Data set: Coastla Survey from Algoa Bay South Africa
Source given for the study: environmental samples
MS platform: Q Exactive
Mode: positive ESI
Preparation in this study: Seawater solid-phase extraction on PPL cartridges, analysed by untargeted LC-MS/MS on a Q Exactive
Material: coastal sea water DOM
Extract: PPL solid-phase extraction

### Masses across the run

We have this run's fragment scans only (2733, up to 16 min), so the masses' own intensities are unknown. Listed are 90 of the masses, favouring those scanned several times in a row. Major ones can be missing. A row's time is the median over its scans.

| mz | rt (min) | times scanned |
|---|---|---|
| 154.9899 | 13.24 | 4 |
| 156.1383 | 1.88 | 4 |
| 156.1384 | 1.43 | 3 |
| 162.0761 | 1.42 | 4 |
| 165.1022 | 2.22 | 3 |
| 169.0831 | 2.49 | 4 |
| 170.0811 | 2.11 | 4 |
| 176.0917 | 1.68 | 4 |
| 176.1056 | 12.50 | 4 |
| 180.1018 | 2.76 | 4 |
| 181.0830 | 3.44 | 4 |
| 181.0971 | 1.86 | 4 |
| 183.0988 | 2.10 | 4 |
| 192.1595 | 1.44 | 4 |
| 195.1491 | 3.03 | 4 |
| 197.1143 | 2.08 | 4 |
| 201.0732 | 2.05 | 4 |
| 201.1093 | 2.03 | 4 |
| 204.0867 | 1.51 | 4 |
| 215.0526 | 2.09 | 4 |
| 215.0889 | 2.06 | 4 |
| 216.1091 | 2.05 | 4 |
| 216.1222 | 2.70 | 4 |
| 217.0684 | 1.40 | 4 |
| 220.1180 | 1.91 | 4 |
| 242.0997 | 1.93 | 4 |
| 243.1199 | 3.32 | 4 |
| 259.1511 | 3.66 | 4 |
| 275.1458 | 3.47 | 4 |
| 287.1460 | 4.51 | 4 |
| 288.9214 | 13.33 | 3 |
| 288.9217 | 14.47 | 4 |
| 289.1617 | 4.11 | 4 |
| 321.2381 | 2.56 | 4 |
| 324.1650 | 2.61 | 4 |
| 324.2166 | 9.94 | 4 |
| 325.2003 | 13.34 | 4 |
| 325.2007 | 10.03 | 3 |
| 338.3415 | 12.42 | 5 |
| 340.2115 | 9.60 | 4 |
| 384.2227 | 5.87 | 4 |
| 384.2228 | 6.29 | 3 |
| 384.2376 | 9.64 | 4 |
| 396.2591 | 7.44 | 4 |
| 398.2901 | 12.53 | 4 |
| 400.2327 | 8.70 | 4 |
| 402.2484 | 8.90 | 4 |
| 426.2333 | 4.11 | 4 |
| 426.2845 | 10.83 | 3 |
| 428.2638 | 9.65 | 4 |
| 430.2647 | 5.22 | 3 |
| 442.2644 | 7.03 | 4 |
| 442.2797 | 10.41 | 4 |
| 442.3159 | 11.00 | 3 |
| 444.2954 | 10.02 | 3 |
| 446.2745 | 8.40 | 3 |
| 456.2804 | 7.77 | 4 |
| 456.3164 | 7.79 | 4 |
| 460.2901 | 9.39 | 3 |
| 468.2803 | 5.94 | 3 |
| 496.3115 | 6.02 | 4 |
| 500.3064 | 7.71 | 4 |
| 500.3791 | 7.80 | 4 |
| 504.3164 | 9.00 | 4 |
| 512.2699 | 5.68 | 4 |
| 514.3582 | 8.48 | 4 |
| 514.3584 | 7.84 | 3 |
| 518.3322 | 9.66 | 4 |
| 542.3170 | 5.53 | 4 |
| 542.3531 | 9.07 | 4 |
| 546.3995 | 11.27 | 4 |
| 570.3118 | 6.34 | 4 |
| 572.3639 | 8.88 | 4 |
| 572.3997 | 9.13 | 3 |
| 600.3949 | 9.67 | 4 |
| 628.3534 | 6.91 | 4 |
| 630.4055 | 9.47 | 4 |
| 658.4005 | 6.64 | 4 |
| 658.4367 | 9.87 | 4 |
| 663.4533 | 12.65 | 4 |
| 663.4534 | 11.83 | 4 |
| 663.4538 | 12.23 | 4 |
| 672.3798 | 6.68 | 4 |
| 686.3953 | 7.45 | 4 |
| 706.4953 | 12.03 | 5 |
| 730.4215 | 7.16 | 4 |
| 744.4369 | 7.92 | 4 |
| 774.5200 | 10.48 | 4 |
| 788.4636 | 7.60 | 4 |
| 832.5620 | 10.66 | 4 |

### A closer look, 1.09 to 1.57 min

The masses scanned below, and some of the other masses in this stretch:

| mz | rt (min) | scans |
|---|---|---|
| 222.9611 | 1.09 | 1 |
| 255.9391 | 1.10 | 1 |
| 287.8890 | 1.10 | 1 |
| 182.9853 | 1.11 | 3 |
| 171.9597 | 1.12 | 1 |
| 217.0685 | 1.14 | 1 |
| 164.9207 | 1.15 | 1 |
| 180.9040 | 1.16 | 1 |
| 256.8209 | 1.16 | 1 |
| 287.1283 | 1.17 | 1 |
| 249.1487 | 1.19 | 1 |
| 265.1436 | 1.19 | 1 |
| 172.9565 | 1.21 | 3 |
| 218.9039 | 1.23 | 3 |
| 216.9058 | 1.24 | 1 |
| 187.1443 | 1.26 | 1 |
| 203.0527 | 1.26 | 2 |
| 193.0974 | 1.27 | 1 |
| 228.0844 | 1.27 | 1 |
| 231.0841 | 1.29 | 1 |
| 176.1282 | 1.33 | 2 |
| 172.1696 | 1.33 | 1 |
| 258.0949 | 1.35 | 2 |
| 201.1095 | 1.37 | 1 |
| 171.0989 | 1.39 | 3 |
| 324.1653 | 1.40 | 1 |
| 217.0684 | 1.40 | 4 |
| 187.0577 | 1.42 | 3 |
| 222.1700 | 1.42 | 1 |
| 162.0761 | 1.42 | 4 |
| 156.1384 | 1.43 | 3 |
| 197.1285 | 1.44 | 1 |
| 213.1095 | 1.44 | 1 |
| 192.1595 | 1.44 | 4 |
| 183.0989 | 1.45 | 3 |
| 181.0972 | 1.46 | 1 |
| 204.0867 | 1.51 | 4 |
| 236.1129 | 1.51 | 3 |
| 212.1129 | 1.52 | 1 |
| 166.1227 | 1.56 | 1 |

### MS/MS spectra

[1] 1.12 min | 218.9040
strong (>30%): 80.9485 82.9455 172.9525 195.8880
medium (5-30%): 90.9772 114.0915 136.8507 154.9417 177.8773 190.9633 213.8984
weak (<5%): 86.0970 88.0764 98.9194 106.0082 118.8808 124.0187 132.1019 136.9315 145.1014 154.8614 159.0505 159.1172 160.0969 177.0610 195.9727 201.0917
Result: Likely inorganic or metal-containing ion.

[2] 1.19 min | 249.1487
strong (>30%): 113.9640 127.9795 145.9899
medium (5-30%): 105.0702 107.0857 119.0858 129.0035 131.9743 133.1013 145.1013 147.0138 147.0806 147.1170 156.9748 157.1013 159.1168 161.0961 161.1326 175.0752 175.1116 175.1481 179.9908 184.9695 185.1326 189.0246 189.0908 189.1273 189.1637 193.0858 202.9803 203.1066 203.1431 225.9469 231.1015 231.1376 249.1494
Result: Best ion formula, uncertain: C15H21O3+. Some main peaks are unassigned, so the spectrum may be mixed.

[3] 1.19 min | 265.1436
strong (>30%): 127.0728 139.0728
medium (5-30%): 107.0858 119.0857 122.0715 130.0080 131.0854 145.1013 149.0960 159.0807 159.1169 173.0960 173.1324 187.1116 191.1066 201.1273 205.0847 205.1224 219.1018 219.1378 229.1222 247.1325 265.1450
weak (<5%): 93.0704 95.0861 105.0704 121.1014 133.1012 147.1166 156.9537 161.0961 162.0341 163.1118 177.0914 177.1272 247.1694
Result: Ion formula C15H21O4+; adduct and structure open. Some main peaks are unassigned, so the spectrum may be mixed.

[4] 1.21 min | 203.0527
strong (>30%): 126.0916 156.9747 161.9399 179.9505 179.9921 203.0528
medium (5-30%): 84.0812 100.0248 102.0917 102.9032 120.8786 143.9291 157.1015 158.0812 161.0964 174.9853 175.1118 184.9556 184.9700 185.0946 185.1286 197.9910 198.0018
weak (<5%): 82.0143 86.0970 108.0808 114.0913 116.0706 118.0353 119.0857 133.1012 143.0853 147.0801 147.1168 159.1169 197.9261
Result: No formula scored well. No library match.

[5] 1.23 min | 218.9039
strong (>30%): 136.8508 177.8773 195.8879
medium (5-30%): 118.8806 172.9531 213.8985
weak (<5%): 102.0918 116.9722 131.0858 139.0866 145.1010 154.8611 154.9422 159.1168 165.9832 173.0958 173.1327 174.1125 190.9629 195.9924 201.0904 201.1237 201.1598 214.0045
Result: Likely inorganic or metal-containing ion.

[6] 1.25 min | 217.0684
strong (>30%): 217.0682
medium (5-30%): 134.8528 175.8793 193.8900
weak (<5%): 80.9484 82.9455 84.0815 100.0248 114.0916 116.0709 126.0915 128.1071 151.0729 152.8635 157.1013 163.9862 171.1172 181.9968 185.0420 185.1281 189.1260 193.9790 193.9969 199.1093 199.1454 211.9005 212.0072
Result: Likely inorganic or metal-containing ion. A better scan would help confirm this.

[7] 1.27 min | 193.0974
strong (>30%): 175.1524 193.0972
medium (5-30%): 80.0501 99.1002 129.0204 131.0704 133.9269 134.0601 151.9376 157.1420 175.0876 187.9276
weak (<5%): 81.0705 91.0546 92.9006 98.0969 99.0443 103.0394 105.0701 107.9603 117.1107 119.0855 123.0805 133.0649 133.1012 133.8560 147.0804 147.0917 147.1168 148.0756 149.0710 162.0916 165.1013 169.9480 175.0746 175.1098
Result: Ion formula C10H13N2O2+; adduct and structure open. A better scan would help confirm this.

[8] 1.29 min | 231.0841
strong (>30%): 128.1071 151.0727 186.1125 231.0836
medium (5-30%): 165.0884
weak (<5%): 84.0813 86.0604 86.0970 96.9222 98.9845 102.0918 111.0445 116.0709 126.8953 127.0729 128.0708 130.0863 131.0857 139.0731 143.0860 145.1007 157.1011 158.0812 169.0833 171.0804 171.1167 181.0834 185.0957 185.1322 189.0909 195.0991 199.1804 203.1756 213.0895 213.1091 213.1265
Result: Low-mass fragments fit 171.1167 C13H15+, 157.1011 C12H13+. No formula scored well. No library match.

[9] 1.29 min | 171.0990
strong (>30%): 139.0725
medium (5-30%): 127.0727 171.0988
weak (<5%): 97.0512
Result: Likely 2-N-(methoxymethyl)-1,3,5-triazine-2,4,6-triamine, COCNc1nc(N)nc(N)n1 (C5H10N6O, [M+H]+). Class: Triazines.
Structure candidates for C5H10N6O [M+H]+, most likely first:
- 2-N-(methoxymethyl)-1,3,5-triazine-2,4,6-triamine, COCNc1nc(N)nc(N)n1 0.72
- other 0.28

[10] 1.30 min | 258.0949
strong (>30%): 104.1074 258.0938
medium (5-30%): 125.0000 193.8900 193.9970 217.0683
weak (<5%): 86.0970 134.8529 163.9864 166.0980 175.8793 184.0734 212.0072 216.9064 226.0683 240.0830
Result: [M+Na]+ of C9H17NO6; a weak lead is Methyl 2-acetamido-2-deoxy-glucopyranoside, COC1OC(CO)C(O)C(O)C1NC(C)=O or something close to it. Class: Organooxygen compounds. Another ion of the same compound would help confirm this.
Peak formulas, by exact mass:
- 86.0970 = C5H12N+
- 104.1074 = C5H14NO+
- 217.0683 = C7H14NaO6+
- 258.0938 = C9H17NNaO6+ precursor

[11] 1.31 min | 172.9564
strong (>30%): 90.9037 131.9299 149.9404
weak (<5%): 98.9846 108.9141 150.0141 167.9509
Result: Likely inorganic or metal-containing ion.

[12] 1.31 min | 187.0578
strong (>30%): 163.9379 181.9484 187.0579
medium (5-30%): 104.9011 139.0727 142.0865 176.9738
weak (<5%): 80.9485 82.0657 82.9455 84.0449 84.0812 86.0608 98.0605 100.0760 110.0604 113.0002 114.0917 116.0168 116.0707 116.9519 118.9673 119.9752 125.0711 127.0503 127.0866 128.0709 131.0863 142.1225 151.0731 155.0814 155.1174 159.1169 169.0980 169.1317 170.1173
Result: Best ion formula, uncertain: C6H12NaO5+. A better scan would help confirm this.

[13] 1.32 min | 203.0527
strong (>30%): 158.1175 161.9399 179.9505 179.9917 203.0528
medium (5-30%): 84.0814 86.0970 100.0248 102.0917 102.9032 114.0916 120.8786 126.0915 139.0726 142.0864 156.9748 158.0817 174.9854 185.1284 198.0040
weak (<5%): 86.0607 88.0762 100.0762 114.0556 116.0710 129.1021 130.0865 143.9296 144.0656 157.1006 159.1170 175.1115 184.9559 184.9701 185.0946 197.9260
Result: No formula scored well. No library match.

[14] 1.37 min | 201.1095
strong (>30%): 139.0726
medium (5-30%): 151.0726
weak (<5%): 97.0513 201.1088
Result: C6H13N6O2+; most likely C6H12N6O2 as [M+H]+. No structure assigned.
Structure candidates for C6H12N6O2 [M+H]+, most likely first:
- COCNc1nc(N)nc(NCO)n1 0.12
- other 0.88

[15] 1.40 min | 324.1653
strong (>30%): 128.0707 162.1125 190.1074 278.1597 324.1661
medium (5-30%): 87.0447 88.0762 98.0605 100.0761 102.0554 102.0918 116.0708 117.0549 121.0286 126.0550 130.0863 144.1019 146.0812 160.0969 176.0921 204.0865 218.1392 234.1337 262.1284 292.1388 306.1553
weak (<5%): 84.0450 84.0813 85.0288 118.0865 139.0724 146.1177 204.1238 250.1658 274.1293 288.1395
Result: C13H26NO8+; most likely C13H25NO8 as [M+H]+. No structure assigned. Class: Carboxylic acids and derivatives.
Peak formulas, by exact mass:
- 84.0450 = C4H6NO+
- 85.0288 = C4H5O2+
- 87.0447 = C4H7O2+
- 88.0762 = C4H10NO+
- 98.0605 = C5H8NO+
- 100.0761 = C5H10NO+
- 102.0554 = C4H8NO2+
- 102.0918 = C5H12NO+
- 116.0708 = C5H10NO2+
- 117.0549 = C5H9O3+
- 118.0865 = C5H12NO2+
- 121.0286 = C7H5O2+
- 126.0550 = C6H8NO2+
- 128.0707 = C6H10NO2+
- 130.0863 = C6H12NO2+
- 144.1019 = C7H14NO2+
- 146.0812 = C6H12NO3+
- 146.1177 = C7H16NO2+
- 160.0969 = C7H14NO3+
- 162.1125 = C7H16NO3+
- 176.0921 = C7H14NO4+
- 190.1074 = C8H16NO4+
- 204.0865 = C8H14NO5+
- 204.1238 = C9H18NO4+
- 218.1392 = C10H20NO4+
- 234.1337 = C10H20NO5+
- 250.1658 = C11H24NO5+
- 262.1284 = C11H20NO6+
- 274.1293 = C12H20NO6+
- 278.1597 = C12H24NO6+
- 292.1388 = C12H22NO7+
- 306.1553 = C13H24NO7+
- 324.1661 = C13H26NO8+ precursor

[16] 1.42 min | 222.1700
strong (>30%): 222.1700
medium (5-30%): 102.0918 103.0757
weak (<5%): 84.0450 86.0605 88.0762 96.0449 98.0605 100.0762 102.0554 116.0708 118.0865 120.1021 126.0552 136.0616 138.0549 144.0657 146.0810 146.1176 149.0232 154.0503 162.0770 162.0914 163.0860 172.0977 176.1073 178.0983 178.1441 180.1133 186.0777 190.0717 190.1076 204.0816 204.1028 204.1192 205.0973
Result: Ion formula C10H24NO4+; adduct and structure open.
Peak formulas, by exact mass:
- 84.0450 = C4H6NO+
- 86.0605 = C4H8NO+
- 88.0762 = C4H10NO+
- 96.0449 = C5H6NO+
- 98.0605 = C5H8NO+
- 100.0762 = C5H10NO+
- 102.0554 = C4H8NO2+
- 102.0918 = C5H12NO+
- 103.0757 = C5H11O2+
- 116.0708 = C5H10NO2+
- 118.0865 = C5H12NO2+
- 120.1021 = C5H14NO2+
- 146.1176 = C7H16NO2+
- 178.1441 = C8H20NO3+
- 222.1700 = C10H24NO4+ precursor

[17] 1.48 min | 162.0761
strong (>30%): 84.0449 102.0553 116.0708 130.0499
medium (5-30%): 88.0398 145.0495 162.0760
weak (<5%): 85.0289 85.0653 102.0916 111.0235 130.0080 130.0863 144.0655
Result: C6H12NO4+; most likely C6H11NO4 as [M+H]+. No structure assigned.
Peak formulas, by exact mass:
- 84.0449 = C4H6NO+
- 85.0653 = C5H9O+
- 88.0398 = C3H6NO2+
- 102.0553 = C4H8NO2+
- 116.0708 = C5H10NO2+
- 130.0499 = C5H8NO3+
- 145.0495 = C6H9O4+
- 162.0760 = C6H12NO4+ precursor

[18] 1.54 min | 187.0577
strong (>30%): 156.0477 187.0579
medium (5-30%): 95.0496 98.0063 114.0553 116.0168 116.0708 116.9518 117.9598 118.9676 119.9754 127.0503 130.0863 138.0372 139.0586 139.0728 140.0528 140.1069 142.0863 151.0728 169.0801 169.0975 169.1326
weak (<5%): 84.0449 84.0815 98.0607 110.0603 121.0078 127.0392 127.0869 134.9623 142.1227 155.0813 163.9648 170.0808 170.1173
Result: Low-mass fragments fit 127.0503 C5H7N2O2+, 114.0553 C5H8NO2+, 110.0603 C6H8NO+, 84.0449 C4H6NO+. No formula scored well. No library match.

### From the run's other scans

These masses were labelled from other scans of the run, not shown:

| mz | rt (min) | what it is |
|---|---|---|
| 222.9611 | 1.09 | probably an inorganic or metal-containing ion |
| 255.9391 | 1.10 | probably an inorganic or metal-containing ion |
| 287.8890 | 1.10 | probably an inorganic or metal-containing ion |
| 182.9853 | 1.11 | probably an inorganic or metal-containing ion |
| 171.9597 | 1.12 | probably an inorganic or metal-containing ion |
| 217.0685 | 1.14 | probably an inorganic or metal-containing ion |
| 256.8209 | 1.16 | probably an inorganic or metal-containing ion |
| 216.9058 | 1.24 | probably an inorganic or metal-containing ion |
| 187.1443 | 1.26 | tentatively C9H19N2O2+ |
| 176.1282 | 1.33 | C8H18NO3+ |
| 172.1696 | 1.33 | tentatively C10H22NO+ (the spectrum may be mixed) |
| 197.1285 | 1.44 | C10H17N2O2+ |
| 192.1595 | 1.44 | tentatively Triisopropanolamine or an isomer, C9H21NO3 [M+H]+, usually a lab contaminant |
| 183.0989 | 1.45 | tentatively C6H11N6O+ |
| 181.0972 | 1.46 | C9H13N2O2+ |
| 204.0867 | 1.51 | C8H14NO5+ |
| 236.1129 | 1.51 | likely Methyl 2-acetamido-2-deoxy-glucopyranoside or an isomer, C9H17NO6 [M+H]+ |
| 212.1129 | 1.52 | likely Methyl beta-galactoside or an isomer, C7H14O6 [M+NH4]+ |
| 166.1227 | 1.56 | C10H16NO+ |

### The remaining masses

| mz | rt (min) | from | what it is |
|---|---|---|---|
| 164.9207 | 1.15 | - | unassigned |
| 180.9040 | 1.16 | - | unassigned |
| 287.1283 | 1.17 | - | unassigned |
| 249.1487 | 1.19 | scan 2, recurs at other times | tentatively C15H21O3+ (the spectrum may be mixed) (perhaps background, or a peak's tail) |
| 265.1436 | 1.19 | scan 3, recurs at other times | probably C15H21O4+ (the spectrum may be mixed) (perhaps background, or a peak's tail) |
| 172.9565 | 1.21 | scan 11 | probably an inorganic or metal-containing ion |
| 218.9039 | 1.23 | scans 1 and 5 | probably an inorganic or metal-containing ion |
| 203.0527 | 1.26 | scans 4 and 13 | unassigned |
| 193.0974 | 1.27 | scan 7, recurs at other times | probably C10H13N2O2+ (perhaps background, or a peak's tail) |
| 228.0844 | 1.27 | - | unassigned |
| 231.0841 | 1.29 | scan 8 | unassigned |
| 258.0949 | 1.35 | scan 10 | tentatively Methyl 2-acetamido-2-deoxy-glucopyranoside or an isomer, C9H17NO6 [M+Na]+ |
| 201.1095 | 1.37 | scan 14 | probably C6H12N6O2 [M+H]+ |
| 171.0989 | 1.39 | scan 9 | likely 2-N-(methoxymethyl)-1,3,5-triazine-2,4,6-triamine, C5H10N6O [M+H]+ |
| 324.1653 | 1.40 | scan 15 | probably C13H25NO8 [M+H]+ |
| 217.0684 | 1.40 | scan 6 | probably an inorganic or metal-containing ion |
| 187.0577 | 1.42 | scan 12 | tentatively C6H12NaO5+ |
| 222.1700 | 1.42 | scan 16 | C10H24NO4+ |
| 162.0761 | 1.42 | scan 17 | probably C6H11NO4 [M+H]+ |
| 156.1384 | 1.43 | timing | probably [M+H-2H2O]+ of the molecule that gives 192.1595 (tentatively Triisopropanolamine or an isomer), usually a lab contaminant |
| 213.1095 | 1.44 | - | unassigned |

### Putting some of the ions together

- At 1.44 min, 2 masses probably come from one molecule, tentatively Triisopropanolamine or an isomer (C9H21NO3), usually a lab contaminant: 192.1595 [M+H]+ and 156.1384 [M+H-2H2O]+.